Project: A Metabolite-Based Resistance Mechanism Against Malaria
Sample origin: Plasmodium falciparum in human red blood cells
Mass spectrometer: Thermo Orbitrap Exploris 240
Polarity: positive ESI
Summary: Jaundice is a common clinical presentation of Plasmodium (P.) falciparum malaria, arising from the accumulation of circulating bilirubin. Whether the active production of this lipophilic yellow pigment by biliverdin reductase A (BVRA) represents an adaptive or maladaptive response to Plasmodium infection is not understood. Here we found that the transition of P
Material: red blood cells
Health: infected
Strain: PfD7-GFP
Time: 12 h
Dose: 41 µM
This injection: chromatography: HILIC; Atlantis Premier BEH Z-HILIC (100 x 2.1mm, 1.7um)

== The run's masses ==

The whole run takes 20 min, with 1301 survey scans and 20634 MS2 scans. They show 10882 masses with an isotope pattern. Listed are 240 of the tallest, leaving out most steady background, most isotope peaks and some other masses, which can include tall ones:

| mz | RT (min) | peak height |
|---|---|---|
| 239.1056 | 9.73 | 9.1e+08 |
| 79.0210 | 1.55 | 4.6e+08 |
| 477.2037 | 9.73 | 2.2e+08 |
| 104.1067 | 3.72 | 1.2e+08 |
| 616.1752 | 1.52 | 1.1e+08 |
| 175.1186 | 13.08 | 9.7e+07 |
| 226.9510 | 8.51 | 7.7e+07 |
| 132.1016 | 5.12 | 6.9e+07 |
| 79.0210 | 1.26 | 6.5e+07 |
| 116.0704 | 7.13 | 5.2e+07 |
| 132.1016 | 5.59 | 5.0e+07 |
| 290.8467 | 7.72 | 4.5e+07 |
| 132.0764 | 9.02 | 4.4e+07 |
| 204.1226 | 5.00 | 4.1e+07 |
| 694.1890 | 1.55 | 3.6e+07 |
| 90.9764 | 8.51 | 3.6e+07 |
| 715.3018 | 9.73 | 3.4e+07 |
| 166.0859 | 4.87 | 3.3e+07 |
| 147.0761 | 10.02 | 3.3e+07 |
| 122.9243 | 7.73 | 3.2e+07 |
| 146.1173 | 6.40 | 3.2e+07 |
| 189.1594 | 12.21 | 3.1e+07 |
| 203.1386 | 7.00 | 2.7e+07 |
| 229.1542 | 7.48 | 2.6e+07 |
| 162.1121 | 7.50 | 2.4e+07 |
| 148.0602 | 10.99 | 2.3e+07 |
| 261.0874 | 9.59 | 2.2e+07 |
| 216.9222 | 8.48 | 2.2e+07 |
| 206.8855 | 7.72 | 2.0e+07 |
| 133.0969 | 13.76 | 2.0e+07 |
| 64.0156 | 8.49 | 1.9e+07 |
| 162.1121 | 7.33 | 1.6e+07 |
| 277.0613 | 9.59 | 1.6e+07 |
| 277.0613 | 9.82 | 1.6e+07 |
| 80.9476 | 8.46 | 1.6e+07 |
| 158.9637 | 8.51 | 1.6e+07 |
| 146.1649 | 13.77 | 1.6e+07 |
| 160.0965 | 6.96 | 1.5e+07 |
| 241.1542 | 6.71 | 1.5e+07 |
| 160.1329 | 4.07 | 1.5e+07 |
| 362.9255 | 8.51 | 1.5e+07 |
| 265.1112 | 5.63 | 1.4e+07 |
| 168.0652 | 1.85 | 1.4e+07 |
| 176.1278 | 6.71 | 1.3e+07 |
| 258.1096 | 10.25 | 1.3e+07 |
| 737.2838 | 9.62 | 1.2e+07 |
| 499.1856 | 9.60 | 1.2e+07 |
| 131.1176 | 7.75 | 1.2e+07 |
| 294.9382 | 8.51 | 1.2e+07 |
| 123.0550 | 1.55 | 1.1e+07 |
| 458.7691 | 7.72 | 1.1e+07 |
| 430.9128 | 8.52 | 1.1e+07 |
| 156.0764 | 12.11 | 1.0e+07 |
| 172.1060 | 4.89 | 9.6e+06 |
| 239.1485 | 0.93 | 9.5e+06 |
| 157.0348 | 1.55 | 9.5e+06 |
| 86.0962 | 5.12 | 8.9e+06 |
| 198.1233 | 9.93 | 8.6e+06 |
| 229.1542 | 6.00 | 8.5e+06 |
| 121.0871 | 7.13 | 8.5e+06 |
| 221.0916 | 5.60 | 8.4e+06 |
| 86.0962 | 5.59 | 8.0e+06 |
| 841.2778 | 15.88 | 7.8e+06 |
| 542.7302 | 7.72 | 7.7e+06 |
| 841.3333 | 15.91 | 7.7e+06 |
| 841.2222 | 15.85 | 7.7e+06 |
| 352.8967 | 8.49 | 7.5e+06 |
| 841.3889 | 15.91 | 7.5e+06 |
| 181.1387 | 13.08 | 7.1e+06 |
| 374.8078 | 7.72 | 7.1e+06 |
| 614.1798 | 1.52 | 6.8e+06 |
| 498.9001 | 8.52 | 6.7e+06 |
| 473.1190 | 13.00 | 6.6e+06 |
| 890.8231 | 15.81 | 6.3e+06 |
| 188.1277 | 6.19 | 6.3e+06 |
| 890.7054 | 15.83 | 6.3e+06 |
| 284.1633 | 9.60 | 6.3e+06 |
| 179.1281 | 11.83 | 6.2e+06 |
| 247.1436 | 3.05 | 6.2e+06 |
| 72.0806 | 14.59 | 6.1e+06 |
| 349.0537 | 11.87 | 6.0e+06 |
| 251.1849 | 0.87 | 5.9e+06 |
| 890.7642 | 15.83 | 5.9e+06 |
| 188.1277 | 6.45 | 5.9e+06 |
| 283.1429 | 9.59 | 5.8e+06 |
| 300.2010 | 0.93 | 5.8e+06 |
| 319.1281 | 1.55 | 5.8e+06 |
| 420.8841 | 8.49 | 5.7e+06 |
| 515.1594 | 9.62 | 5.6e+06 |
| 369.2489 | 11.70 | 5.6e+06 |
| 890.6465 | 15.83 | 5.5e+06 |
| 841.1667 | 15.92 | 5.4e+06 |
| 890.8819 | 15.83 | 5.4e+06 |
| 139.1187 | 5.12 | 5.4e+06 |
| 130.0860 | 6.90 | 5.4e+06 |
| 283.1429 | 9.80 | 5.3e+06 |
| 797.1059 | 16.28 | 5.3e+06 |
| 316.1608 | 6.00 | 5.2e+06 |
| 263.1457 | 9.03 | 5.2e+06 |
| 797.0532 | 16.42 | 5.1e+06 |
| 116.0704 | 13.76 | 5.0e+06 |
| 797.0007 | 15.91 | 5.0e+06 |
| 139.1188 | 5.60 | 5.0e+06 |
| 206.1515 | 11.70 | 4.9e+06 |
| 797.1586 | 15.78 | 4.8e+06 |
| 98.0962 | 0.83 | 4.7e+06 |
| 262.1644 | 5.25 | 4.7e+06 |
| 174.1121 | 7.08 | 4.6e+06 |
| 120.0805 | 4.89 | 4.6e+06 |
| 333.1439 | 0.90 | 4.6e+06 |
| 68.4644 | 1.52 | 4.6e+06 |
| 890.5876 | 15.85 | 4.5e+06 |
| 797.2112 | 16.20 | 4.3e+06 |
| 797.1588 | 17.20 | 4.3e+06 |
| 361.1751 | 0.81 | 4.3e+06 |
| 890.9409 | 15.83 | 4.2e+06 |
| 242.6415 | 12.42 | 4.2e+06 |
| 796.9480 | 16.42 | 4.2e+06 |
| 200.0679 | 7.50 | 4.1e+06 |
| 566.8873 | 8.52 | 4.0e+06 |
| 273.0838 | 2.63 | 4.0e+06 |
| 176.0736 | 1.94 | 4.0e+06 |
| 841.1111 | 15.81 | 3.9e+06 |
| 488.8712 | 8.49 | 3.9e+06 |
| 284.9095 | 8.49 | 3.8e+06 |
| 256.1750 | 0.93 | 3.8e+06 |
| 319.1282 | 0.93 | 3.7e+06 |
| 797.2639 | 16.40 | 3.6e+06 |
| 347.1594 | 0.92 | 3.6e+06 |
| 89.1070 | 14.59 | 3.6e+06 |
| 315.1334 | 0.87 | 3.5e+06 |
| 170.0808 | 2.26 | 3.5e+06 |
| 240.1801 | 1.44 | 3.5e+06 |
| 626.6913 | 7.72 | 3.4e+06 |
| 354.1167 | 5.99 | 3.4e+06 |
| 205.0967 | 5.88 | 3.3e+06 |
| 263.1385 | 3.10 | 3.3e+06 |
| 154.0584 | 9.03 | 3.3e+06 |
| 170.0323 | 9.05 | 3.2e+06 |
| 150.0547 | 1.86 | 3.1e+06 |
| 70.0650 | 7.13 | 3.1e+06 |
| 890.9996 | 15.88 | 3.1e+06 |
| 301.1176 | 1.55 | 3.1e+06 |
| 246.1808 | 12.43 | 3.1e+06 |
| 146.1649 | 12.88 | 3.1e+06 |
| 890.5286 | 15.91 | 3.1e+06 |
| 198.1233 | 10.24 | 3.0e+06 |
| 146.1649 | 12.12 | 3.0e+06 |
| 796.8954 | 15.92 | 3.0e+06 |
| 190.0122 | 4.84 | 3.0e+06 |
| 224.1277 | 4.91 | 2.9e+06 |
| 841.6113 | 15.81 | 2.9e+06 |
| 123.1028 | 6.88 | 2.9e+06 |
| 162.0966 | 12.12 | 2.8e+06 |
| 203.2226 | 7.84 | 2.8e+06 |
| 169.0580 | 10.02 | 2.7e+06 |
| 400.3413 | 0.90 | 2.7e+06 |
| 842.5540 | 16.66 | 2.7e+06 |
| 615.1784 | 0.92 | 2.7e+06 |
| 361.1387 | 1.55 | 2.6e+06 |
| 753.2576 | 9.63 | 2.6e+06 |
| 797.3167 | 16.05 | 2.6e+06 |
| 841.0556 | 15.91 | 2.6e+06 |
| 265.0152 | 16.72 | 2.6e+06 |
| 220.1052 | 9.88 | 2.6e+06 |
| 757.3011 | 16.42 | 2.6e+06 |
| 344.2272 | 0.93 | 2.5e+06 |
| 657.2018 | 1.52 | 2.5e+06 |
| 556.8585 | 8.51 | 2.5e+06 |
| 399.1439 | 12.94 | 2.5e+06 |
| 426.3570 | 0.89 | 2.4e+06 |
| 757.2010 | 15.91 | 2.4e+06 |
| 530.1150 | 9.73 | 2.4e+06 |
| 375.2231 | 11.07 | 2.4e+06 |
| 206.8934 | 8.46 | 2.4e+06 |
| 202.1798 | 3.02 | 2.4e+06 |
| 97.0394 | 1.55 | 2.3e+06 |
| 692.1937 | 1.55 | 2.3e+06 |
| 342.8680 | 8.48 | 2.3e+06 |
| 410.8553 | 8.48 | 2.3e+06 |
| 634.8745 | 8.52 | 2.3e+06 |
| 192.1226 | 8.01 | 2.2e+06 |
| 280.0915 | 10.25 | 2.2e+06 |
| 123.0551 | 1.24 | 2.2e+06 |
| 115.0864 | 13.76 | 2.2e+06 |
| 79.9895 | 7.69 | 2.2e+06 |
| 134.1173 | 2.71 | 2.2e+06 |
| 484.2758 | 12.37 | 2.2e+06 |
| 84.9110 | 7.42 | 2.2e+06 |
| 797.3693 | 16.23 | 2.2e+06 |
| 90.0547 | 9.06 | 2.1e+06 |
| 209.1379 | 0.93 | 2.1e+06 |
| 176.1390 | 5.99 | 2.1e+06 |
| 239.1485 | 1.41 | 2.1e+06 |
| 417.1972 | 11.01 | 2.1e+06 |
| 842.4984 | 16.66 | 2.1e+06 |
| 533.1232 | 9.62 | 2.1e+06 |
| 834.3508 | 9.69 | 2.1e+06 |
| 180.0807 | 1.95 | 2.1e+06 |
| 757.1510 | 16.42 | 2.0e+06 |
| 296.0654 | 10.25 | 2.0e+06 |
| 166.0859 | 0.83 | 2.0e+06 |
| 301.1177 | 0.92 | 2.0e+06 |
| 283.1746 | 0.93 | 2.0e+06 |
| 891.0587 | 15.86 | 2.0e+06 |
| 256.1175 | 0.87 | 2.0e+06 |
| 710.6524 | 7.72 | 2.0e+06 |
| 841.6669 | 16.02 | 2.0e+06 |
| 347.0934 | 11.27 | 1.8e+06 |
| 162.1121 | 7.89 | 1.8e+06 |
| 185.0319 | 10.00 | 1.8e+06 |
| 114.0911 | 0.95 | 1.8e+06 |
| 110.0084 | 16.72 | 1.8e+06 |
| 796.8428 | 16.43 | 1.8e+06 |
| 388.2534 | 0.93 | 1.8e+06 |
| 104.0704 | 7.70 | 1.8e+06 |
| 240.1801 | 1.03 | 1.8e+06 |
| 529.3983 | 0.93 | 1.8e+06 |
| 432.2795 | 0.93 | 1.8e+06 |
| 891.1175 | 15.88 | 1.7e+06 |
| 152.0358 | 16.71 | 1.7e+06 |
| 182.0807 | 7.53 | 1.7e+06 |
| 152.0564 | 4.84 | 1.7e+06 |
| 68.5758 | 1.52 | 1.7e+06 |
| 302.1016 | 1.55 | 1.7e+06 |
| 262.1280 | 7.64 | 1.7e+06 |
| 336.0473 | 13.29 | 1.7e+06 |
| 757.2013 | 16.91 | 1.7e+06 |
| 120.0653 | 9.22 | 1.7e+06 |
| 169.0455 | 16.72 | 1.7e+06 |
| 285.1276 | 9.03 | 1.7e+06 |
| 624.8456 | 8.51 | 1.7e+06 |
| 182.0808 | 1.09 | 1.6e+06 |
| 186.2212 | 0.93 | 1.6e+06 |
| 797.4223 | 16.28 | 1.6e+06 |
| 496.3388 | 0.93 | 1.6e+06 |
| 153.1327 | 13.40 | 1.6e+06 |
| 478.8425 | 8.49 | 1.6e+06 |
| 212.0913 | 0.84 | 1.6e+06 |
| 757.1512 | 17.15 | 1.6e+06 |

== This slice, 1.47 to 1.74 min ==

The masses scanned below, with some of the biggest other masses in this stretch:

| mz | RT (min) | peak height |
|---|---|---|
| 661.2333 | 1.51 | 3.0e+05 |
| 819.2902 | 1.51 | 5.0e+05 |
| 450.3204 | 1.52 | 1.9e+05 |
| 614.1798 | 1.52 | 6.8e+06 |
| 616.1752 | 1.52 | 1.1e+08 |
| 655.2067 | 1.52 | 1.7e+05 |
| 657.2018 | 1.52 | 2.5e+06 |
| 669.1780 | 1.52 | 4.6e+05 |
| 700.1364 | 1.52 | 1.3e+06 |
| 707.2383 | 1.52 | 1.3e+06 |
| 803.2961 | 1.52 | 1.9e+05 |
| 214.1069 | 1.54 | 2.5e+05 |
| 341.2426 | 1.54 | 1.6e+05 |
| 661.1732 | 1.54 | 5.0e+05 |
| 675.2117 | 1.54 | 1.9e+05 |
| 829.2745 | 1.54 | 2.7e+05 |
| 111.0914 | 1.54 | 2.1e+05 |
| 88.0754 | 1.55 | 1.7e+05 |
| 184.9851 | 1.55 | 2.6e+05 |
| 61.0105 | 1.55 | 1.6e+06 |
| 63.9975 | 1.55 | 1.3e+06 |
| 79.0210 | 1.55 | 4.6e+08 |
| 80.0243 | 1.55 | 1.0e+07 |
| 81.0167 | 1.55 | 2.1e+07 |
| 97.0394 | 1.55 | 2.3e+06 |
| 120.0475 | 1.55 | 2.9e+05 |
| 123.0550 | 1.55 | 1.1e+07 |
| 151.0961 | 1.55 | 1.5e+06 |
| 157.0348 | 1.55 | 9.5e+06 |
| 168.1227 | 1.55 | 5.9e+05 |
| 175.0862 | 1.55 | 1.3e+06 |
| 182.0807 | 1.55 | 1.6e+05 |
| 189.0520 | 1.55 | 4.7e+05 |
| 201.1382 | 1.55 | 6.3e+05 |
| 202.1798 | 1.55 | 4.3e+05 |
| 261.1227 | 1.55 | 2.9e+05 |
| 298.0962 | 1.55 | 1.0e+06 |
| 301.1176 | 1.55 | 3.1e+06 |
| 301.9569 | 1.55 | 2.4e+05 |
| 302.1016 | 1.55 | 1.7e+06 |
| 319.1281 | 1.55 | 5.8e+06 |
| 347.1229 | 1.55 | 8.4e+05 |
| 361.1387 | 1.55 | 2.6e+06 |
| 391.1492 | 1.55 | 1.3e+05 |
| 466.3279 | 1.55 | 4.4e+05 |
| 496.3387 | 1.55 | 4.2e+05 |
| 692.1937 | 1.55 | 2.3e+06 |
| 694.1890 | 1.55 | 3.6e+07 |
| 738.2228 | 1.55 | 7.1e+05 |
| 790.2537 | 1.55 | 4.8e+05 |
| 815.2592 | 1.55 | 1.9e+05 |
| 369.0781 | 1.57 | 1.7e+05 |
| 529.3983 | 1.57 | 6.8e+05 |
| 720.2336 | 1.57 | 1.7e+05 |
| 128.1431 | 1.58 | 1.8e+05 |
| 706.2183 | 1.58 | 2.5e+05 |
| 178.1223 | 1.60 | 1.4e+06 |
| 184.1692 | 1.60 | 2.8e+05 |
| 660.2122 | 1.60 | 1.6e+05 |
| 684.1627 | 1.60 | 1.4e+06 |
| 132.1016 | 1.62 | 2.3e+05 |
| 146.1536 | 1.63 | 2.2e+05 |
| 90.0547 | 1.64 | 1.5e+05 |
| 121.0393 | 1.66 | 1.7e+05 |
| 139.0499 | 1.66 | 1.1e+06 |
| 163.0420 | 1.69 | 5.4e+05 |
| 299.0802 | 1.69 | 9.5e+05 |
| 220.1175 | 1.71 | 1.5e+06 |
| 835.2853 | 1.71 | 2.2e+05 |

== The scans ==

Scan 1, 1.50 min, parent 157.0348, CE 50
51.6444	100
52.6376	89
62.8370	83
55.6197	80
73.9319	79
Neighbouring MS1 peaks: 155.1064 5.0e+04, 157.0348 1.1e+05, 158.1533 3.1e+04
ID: The ion is C4H13O2S2+. This scan alone may not settle the call. Some main peaks are unassigned, so the spectrum may be mixed.

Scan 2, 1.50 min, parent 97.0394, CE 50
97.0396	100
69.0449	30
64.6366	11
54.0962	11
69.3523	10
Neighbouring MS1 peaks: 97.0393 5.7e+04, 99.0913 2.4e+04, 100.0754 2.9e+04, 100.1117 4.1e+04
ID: The ion is C4H5N2O+. This scan alone may not settle the call.

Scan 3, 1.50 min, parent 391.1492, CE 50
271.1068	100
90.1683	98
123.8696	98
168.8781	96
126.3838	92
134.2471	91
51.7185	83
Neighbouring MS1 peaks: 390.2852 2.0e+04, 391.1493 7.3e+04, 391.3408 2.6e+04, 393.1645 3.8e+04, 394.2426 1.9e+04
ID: Best ion formula, uncertain: C19H23N2O7+. This scan alone may not settle the call. Some main peaks are unassigned, so the spectrum may be mixed.

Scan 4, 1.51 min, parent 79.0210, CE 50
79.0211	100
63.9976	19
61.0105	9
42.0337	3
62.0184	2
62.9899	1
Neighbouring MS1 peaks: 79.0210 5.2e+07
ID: Likely Dimethyl sulfoxide, C[S+](C)[O-] (C2H6OS, [M+H]+). (p = 0.89).
Peak formulas, by exact mass:
  61.0105 = C2H5S+ (loss of H2O)
  79.0211 = C2H7OS+ (precursor)
Candidates for C2H6OS [M+H]+, with the chance of each:
  Dimethyl sulfoxide, C[S+](C)[O-], p=0.89
  other, p=0.11

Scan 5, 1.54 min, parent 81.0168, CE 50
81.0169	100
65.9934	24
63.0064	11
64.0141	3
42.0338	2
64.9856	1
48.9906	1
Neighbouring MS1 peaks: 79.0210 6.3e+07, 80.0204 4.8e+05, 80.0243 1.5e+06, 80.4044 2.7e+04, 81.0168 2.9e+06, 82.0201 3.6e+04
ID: Precursor loses H2O to 63.0064. Low-mass fragments fit 42.0338 C2H4N+.

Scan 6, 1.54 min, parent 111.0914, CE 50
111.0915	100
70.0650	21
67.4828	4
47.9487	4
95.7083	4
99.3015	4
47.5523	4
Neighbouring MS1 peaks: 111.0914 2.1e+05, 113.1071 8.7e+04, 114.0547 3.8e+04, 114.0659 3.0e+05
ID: The ion is C6H11N2+. This scan alone may not settle the call. (p = 0.97).
Peak formulas, by exact mass:
  70.0650 = C4H8N+ (loss of C2H3N)
  111.0915 = C6H11N2+ (precursor)

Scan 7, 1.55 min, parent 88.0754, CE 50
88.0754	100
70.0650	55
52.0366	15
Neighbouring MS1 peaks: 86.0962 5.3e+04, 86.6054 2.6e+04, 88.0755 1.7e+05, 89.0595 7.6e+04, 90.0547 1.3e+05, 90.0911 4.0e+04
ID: Ion C4H10NO+, likely [M+H]+ of C4H9NO; structure open. This scan alone may not settle the call. (p = 0.84).
Peak formulas, by exact mass:
  70.0650 = C4H8N+ (loss of H2O)
  88.0754 = C4H10NO+ (precursor)
Candidates for C4H9NO [M+H]+, with the chance of each:
  2-(1-Aziridinyl)ethanol, OCCN1CC1, p=0.29
  other, p=0.71

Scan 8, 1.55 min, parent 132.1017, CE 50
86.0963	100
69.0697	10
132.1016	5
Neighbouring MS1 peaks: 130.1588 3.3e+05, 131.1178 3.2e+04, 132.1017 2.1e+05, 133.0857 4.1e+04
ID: [M+H]+ of C6H13NO2; a weak lead is Isoleucine, CCC(C)C(N)C(=O)O or something close to it. (p = 0.53). Class: Carboxylic acids and derivatives.
Peak formulas, by exact mass:
  69.0697 = C5H9+ (loss of CH5NO2)
  86.0963 = C5H12N+ (loss of CH2O2)
  132.1016 = C6H14NO2+ (precursor)
Candidates for C6H13NO2 [M+H]+, with the chance of each:
  Isoleucine, CCC(C)C(N)C(=O)O, p=0.30
  Leucine, CC(C)CC(N)C(=O)O, p=0.09
  Norleucine, CCCCC(N)C(=O)O, p=0.03
  other, p=0.58

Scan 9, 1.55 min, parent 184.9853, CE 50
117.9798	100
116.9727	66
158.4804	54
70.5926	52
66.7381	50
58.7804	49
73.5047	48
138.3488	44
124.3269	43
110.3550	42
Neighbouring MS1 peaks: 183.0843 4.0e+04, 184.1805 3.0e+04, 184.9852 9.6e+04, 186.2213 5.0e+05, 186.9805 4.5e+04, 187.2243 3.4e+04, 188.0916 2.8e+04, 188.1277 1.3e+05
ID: Reads as inorganic or metal-containing ion. This scan alone may not settle the call. (p = 0.78)

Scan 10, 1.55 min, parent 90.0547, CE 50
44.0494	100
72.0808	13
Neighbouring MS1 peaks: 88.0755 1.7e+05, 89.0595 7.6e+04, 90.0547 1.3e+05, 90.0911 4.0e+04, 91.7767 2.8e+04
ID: Ion C3H8NO2+, likely [M+H]+ of C3H7NO2; structure open. (p = 0.99). Class: Carboxylic acids and derivatives.
Peak formulas, by exact mass:
  44.0494 = C2H6N+ (loss of CH2O2)
Candidates for C3H7NO2 [M+H]+, with the chance of each:
  Alanine, CC(N)C(=O)O, p=0.26
  Sarcosine, CNCC(=O)O, p=0.13
  other, p=0.61

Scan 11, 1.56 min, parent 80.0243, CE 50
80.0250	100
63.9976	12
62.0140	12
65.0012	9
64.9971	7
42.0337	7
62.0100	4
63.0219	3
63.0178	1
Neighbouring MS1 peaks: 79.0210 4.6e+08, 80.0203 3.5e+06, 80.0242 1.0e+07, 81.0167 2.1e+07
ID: The ion is C2H7OS+. What was isolated is the M+1 isotope of that ion.

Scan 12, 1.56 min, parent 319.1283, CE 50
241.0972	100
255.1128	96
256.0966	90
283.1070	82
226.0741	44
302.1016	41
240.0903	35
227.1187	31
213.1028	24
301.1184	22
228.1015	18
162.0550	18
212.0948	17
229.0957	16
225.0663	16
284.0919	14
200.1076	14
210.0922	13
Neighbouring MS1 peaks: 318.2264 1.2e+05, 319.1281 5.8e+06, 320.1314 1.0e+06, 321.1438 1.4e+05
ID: The ion is C16H19N2O5+. (p = 0.99).
Peak formulas, by exact mass:
  162.0550 = C9H8NO2+
  200.1076 = C13H14NO+
  212.0948 = C13H12N2O+•
  213.1028 = C13H13N2O+
  225.0663 = C13H9N2O2+
  226.0741 = C13H10N2O2+•
  227.1187 = C14H15N2O+ (loss of C2H4O4)
  228.1015 = C14H14NO2+ (loss of C2H5NO3)
  241.0972 = C14H13N2O2+ (loss of C2H6O3)
  255.1128 = C15H15N2O2+ (loss of CH2O2 + H2O)
  256.0966 = C15H14NO3+ (loss of CH5NO2)
  283.1070 = C16H15N2O3+ (loss of 2 H2O)
  284.0919 = C16H14NO4+ (loss of H2O + NH3)
  301.1184 = C16H17N2O4+ (loss of H2O)
  302.1016 = C16H16NO5+ (loss of NH3)

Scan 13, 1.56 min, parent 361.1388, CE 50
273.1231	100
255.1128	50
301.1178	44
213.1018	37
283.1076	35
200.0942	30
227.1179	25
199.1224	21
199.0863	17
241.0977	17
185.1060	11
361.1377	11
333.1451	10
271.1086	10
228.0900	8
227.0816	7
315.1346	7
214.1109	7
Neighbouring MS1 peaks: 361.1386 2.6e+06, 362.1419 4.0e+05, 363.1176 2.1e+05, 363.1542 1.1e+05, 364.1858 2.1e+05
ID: Ion C18H21N2O6+, likely [M+H]+ of C18H20N2O6; structure open. (p = 0.94).
Peak formulas, by exact mass:
  199.0863 = C12H11N2O+
  199.1224 = C13H15N2+
  200.0942 = C12H12N2O+•
  213.1018 = C13H13N2O+
  227.0816 = C13H11N2O2+
  227.1179 = C14H15N2O+
  241.0977 = C14H13N2O2+
  255.1128 = C15H15N2O2+
  273.1231 = C15H17N2O3+ (loss of C3H4O3)
  283.1076 = C16H15N2O3+ (loss of C2H6O3)
  301.1178 = C16H17N2O4+ (loss of C2H4O2)
  315.1346 = C17H19N2O4+ (loss of CH2O2)
  333.1451 = C17H21N2O5+ (loss of CO)
  361.1377 = C18H21N2O6+ (precursor)
Candidates for C18H20N2O6 [M+H]+, with the chance of each:
  CC1=C(CCC(=O)O)C(=Cc2[nH]c(C=O)c(C)c2CCC(=O)O)NC1=O (in silico), p=0.09
  Cc1c(-c2[nH]c(C=O)c(CCC(=O)O)c2C)[nH]c(C=O)c1CCC(=O)O (in silico), p=0.03
  Cc1c(C=O)[nH]c(-c2[nH]c(C=O)c(C)c2CCC(=O)O)c1CCC(=O)O (in silico), p=0.03
  other, p=0.85

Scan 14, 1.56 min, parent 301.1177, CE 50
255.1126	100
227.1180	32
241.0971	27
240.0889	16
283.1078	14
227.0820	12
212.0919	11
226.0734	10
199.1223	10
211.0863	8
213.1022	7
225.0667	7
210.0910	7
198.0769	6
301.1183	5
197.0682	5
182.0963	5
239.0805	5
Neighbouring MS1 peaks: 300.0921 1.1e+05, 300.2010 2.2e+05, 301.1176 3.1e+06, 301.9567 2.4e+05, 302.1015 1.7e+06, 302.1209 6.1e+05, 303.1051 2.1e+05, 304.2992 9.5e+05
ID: Appears at about the same time as scan 13, whose fragments include this mass, so it may be a piece broken off in the ion source. Going by this scan only: The ion is C16H17N2O4+. (p = 1.00).
Peak formulas, by exact mass:
  182.0963 = C13H12N+
  198.0769 = C9H12NO4+
  199.1223 = C13H15N2+
  210.0910 = C14H12NO+ (loss of C2H5NO3)
  211.0863 = C13H11N2O+ (loss of C3H6O3)
  212.0919 = C10H14NO4+ (loss of C6H3N)
  213.1022 = C13H13N2O+ (loss of C3H4O3)
  226.0734 = C13H10N2O2+•
  227.0820 = C13H11N2O2+ (loss of C3H6O2)
  227.1180 = C14H15N2O+ (loss of C2H2O3)
  239.0805 = C14H11N2O2+ (loss of C2H6O2)
  240.0889 = C14H12N2O2+•
  241.0971 = C14H13N2O2+ (loss of C2H4O2)
  255.1126 = C15H15N2O2+ (loss of CH2O2)
  283.1078 = C16H15N2O3+ (loss of H2O)
  301.1183 = C16H17N2O4+ (precursor)

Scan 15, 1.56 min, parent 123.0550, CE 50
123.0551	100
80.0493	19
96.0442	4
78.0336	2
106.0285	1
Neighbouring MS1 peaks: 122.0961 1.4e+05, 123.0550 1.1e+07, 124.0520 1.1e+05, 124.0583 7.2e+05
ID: [M+H]+ of C6H6N2O; probably Nicotinamide, NC(=O)c1cccnc1 or a near isomer. (p = 0.73).
Peak formulas, by exact mass:
  78.0336 = C5H4N+ (loss of CH3NO)
  80.0493 = C5H6N+ (loss of HNCO)
  96.0442 = C5H6NO+ (loss of HCN)
  106.0285 = C6H4NO+ (loss of NH3)
  123.0551 = C6H7N2O+ (precursor)
Candidates for C6H6N2O [M+H]+, with the chance of each:
  Nicotinamide, NC(=O)c1cccnc1, p=0.45
  other, p=0.55

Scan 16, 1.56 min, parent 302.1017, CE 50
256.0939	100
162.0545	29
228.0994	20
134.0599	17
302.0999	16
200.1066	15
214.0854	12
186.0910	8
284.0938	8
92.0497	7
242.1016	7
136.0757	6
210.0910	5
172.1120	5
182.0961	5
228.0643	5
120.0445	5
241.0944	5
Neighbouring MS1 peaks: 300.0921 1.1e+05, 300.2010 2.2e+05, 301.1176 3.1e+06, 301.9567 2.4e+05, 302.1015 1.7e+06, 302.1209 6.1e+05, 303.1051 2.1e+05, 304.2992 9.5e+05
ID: Elutes with scan 12, and the two masses fit one molecule, C16H18N2O5, as [M+H]+ there and [M+H-NH3]+ here. That would make the ion C16H16NO5+.

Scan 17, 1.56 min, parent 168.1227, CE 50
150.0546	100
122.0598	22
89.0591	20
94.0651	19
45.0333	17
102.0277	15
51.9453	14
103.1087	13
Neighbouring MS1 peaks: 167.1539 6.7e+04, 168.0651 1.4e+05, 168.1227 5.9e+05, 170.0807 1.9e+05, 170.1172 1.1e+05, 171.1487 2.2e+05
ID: Best ion formula, uncertain: C6H18NO4+. This scan alone may not settle the call. Some main peaks are unassigned, so the spectrum may be mixed.

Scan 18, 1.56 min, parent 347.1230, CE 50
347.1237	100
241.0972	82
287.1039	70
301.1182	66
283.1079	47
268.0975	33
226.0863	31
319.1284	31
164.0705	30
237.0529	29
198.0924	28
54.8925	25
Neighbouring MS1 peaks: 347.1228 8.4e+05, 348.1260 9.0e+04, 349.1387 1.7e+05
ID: Ion C17H19N2O6+, likely [M+H]+ of C17H18N2O6; structure open. (p = 0.80).
Peak formulas, by exact mass:
  164.0705 = C9H10NO2+
  226.0863 = C14H12NO2+
  241.0972 = C14H13N2O2+
  268.0975 = C16H14NO3+ (loss of CH5NO3)
  283.1079 = C16H15N2O3+ (loss of CH2O2 + H2O)
  301.1182 = C16H17N2O4+ (loss of CH2O2)
  319.1284 = C16H19N2O5+ (loss of CO)
  347.1237 = C17H19N2O6+ (precursor)

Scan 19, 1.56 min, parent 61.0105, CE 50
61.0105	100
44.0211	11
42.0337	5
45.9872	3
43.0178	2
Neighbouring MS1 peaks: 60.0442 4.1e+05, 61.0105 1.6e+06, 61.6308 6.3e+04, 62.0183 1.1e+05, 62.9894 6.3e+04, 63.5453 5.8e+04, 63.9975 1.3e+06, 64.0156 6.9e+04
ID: Appears at about the same time as scan 4, which has this ion among its fragments, so it may be a piece formed before the scan. Going by this scan only: Best ion formula, uncertain: C2H5S+. Another ion of the same compound would help confirm this.

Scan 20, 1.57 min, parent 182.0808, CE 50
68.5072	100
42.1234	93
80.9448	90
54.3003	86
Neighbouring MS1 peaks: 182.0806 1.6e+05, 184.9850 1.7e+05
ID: The ion is C9H12NO3+. This scan alone may not settle the call. Some main peaks are unassigned, so the spectrum may be mixed.

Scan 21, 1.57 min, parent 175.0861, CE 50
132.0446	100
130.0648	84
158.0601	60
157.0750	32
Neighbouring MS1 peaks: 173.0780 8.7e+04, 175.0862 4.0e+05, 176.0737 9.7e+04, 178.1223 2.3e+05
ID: The ion is C10H11N2O+. (p = 0.99).
Peak formulas, by exact mass:
  130.0648 = C9H8N+ (loss of CH3NO)
  132.0446 = C8H6NO+ (loss of C2H5N)
  157.0750 = C10H9N2+ (loss of H2O)
  158.0601 = C10H8NO+ (loss of NH3)

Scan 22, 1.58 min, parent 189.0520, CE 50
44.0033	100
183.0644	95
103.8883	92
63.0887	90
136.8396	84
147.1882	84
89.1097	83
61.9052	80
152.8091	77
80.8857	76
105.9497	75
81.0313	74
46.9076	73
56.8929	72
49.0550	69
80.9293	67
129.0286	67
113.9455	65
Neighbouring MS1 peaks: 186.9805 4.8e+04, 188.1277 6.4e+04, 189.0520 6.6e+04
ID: The ion is C6H14KO4+. Another ion of the same compound would help confirm this. Some main peaks are unassigned, so the spectrum may be mixed.

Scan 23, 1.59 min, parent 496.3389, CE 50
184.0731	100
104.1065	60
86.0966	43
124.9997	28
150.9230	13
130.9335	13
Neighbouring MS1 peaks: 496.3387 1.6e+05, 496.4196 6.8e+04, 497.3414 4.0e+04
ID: Fragments are those of a lysophosphatidylcholine. Mass fits LPC 16:0, C24H50NO7P, as [M+H]+.
Peak formulas, by exact mass:
  86.0966 = C5H12N+
  104.1065 = C5H14NO+
  124.9997 = C2H6O4P+
  184.0731 = C5H15NO4P+

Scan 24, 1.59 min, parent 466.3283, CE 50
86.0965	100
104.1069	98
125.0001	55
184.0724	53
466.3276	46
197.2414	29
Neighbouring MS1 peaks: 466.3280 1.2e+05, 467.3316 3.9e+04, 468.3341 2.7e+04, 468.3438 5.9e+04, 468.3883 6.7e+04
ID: Ion C23H49NO6P+, likely [M+H]+ of C23H48NO6P; structure open. (p = 0.90). Class: Glycerophospholipids.
Peak formulas, by exact mass:
  86.0965 = C5H12N+
  104.1069 = C5H14NO+
  125.0001 = C2H6O4P+
  184.0724 = C5H15NO4P+
  466.3276 = C23H49NO6P+ (precursor)

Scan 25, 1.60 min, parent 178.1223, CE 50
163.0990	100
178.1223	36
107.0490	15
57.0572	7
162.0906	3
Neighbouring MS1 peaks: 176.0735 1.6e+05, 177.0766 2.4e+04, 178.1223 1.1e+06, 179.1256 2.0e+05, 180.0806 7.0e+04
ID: The ion is C11H16NO+. (p = 0.99).
Peak formulas, by exact mass:
  107.0490 = C7H7O+ (loss of C4H9N)
  163.0990 = C10H13NO+•
  178.1223 = C11H16NO+ (precursor)

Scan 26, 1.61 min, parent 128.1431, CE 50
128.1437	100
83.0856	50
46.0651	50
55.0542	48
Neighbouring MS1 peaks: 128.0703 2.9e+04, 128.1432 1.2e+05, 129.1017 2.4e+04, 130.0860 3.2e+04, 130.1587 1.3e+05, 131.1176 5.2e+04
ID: Ion C8H18N+, likely [M+H]+ of C8H17N; structure open. (p = 0.99).
Peak formulas, by exact mass:
  46.0651 = C2H8N+ (loss of C6H10)
  55.0542 = C4H7+ (loss of C4H11N)
  83.0856 = C6H11+ (loss of C2H7N)
  128.1437 = C8H18N+ (precursor)
Candidates for C8H17N [M+H]+, with the chance of each:
  N,N-Dimethylcyclohexanamine, CN(C)C1CCCCC1, p=0.30
  N-Ethylcyclohexylamine, CCNC1CCCCC1, p=0.08
  other, p=0.62

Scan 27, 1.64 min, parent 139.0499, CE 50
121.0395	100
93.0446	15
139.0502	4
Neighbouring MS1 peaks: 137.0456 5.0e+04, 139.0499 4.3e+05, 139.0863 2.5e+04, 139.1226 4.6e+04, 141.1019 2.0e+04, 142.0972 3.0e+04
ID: Ion C6H7N2O2+, likely [M+H]+ of C6H6N2O2; structure open. (p = 0.92).
Peak formulas, by exact mass:
  93.0446 = C5H5N2+ (loss of CH2O2)
  121.0395 = C6H5N2O+ (loss of H2O)
  139.0502 = C6H7N2O2+ (precursor)
Candidates for C6H6N2O2 [M+H]+, with the chance of each:
  Nicoxamat, O=C(NO)c1cccnc1, p=0.35
  Urocanic acid, O=C(O)C=Cc1cnc[nH]1, p=0.12
  O=C(CO)c1cnccn1 (in silico), p=0.03
  other, p=0.50

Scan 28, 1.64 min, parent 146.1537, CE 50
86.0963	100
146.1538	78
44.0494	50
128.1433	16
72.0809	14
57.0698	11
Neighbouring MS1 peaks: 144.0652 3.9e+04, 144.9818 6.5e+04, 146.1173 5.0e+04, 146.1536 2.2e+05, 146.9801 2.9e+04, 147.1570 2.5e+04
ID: Ion C8H20NO+, likely [M+H]+ of C8H19NO; structure open. (p = 0.99). Class: Organonitrogen compounds.
Peak formulas, by exact mass:
  44.0494 = C2H6N+
  57.0698 = C4H9+ (loss of C4H11NO)
  72.0809 = C4H10N+ (loss of C4H10O)
  86.0963 = C5H12N+ (loss of C3H8O)
  128.1433 = C8H18N+ (loss of H2O)
  146.1538 = C8H20NO+ (precursor)
Candidates for C8H19NO [M+H]+, with the chance of each:
  N,N-dibutylhydroxylamine, CCCCN(O)CCCC, p=0.07
  4-(butylamino)butan-2-ol, CCCCNCCC(C)O, p=0.06
  other, p=0.87

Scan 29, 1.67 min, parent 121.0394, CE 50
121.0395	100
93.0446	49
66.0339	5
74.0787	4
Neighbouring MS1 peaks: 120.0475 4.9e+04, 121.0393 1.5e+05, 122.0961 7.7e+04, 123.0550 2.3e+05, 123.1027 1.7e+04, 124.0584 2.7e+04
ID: Elutes with scan 27, and together they fit one molecule, C6H6N2O2, as [M+H]+ there and [M+H-H2O]+ here. That would make the ion C6H5N2O+.
Peak formulas, by exact mass:
  66.0339 = C4H4N+ (loss of C2HNO)
  93.0446 = C5H5N2+ (loss of CO)
  121.0395 = C6H5N2O+ (precursor)

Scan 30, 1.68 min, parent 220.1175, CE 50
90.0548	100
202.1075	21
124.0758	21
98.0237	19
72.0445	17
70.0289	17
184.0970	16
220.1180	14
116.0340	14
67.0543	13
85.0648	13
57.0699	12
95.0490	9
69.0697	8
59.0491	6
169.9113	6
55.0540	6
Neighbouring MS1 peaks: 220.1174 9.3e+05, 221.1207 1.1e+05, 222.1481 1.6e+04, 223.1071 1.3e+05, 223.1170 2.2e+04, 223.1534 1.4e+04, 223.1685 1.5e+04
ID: Putatively pantothenic acid (C9H17NO5, [M+H]+): CC(C)(CO)C(O)C(=O)NCCC(=O)O.
Peak formulas, by exact mass:
  57.0699 = C4H9+
  59.0491 = C3H7O+
  67.0543 = C5H7+
  69.0697 = C5H9+
  70.0289 = C3H4NO+
  72.0445 = C3H6NO+
  85.0648 = C5H9O+
  90.0548 = C3H8NO2+
  95.0490 = C6H7O+
  98.0237 = C4H4NO2+
  116.0340 = C4H6NO3+ (*C(=O)NCCC(=O)O)
  124.0758 = C7H10NO+
  184.0970 = C9H14NO3+ (loss of 2 H2O)
  202.1075 = C9H16NO4+ (loss of H2O)
  220.1180 = C9H18NO5+ (precursor)

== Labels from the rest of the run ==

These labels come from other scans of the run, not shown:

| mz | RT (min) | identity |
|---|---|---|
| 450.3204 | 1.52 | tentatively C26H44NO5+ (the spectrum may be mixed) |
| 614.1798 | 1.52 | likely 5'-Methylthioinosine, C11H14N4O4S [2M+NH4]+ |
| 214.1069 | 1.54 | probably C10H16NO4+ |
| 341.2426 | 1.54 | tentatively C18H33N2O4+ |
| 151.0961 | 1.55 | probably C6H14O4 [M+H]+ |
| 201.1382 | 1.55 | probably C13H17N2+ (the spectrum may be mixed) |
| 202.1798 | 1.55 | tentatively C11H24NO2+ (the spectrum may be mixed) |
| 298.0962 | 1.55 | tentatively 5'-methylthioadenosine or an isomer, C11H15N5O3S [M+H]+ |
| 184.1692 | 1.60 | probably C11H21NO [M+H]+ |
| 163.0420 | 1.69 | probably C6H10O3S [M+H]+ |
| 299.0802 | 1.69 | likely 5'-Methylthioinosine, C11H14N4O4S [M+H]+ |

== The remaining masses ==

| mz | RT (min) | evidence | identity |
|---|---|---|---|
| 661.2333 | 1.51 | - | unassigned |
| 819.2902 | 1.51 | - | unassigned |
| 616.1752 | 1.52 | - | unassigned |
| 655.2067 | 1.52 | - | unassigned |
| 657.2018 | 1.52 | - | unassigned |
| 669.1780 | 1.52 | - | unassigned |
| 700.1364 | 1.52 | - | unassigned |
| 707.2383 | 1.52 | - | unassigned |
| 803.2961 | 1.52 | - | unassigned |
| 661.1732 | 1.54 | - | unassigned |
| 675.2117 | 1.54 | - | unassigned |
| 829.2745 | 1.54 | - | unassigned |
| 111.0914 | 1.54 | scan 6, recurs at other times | probably C6H11N2+ (perhaps background, or a peak's tail) |
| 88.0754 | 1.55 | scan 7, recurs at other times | probably C4H9NO [M+H]+ (perhaps background, or a peak's tail) |
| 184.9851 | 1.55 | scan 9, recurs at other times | probably an inorganic or metal-containing ion (perhaps background, or a peak's tail) |
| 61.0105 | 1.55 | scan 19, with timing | C2H5S+, probably an in-source fragment of the molecule that gives 79.0210 (likely Dimethyl sulfoxide), usually a lab contaminant |
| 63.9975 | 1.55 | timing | probably an in-source fragment of the molecule that gives 79.0210 (likely Dimethyl sulfoxide), usually a lab contaminant |
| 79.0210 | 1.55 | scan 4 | likely Dimethyl sulfoxide, C2H6OS [M+H]+, usually a lab contaminant |
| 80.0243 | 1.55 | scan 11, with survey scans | probably an isotope peak of 79.0210 |
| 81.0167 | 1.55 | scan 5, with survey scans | probably an isotope peak of 79.0210 |
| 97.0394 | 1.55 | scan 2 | probably C4H5N2O+ |
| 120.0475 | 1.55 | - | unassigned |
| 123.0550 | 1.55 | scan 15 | likely Nicotinamide or an isomer, C6H6N2O [M+H]+ |
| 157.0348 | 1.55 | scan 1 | probably C4H13O2S2+ (the spectrum may be mixed) |
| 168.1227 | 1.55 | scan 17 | tentatively C6H18NO4+ (the spectrum may be mixed), in a PEG-type series, so probably a contaminant |
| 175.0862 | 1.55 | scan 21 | C10H11N2O+ |
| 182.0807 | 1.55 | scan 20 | probably C9H12NO3+ (the spectrum may be mixed) |
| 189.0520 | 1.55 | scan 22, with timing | probably [M+K]+ of the molecule that gives 151.0961 (C6H14O4) |
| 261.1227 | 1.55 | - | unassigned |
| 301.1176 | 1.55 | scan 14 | C16H17N2O4+ |
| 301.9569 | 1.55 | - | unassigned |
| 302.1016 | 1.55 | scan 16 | probably C16H15NO5 [M+H]+ |
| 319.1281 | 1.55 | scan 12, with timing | probably [M+NH4]+ of the molecule that gives 302.1016 (C16H15NO5) |
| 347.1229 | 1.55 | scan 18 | probably C17H18N2O6 [M+H]+ |
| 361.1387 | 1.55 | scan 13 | probably C18H20N2O6 [M+H]+ |
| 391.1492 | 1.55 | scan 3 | tentatively C19H23N2O7+ (the spectrum may be mixed) |
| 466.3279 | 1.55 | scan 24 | probably C23H48NO6P [M+H]+ |
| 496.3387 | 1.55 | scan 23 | LPC 16:0, C24H50NO7P [M+H]+ |
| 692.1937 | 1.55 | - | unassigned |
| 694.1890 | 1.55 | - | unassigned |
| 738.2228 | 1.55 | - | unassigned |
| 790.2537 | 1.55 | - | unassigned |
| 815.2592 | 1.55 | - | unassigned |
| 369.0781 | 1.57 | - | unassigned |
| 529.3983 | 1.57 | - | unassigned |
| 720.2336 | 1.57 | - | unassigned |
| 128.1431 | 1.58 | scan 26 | probably C8H17N [M+H]+ |
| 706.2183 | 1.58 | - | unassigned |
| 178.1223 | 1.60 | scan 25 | C11H16NO+ |
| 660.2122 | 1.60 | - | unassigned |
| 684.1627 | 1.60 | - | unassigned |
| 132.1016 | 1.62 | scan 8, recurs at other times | tentatively Isoleucine or an isomer, C6H13NO2 [M+H]+ (perhaps background, or a peak's tail) |
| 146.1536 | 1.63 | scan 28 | probably C8H19NO [M+H]+ |
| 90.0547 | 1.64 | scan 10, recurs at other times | probably C3H7NO2 [M+H]+ (perhaps background, or a peak's tail) |
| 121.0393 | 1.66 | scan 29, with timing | probably [M+H-H2O]+ of the molecule that gives 139.0499 (C6H6N2O2) |
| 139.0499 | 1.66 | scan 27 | probably C6H6N2O2 [M+H]+ |
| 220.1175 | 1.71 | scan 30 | putatively pantothenic acid, C9H17NO5 [M+H]+ |
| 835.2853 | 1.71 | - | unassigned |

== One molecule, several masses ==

- At 1.55 min, 3 masses probably come from one molecule, likely Dimethyl sulfoxide (C2H6OS), usually a lab contaminant: 79.0210 [M+H]+, 61.0105 fragment and 63.9975 fragment.
- At 1.55 min, 2 masses probably come from one molecule, C16H15NO5: 302.1016 [M+H]+ and 319.1281 [M+NH4]+.
- At 1.55 min, 2 masses probably come from one molecule, C6H14O4: 151.0961 [M+H]+ and 189.0520 [M+K]+.
- At 1.66 min, 2 masses probably come from one molecule, C6H6N2O2: 139.0499 [M+H]+ and 121.0393 [M+H-H2O]+.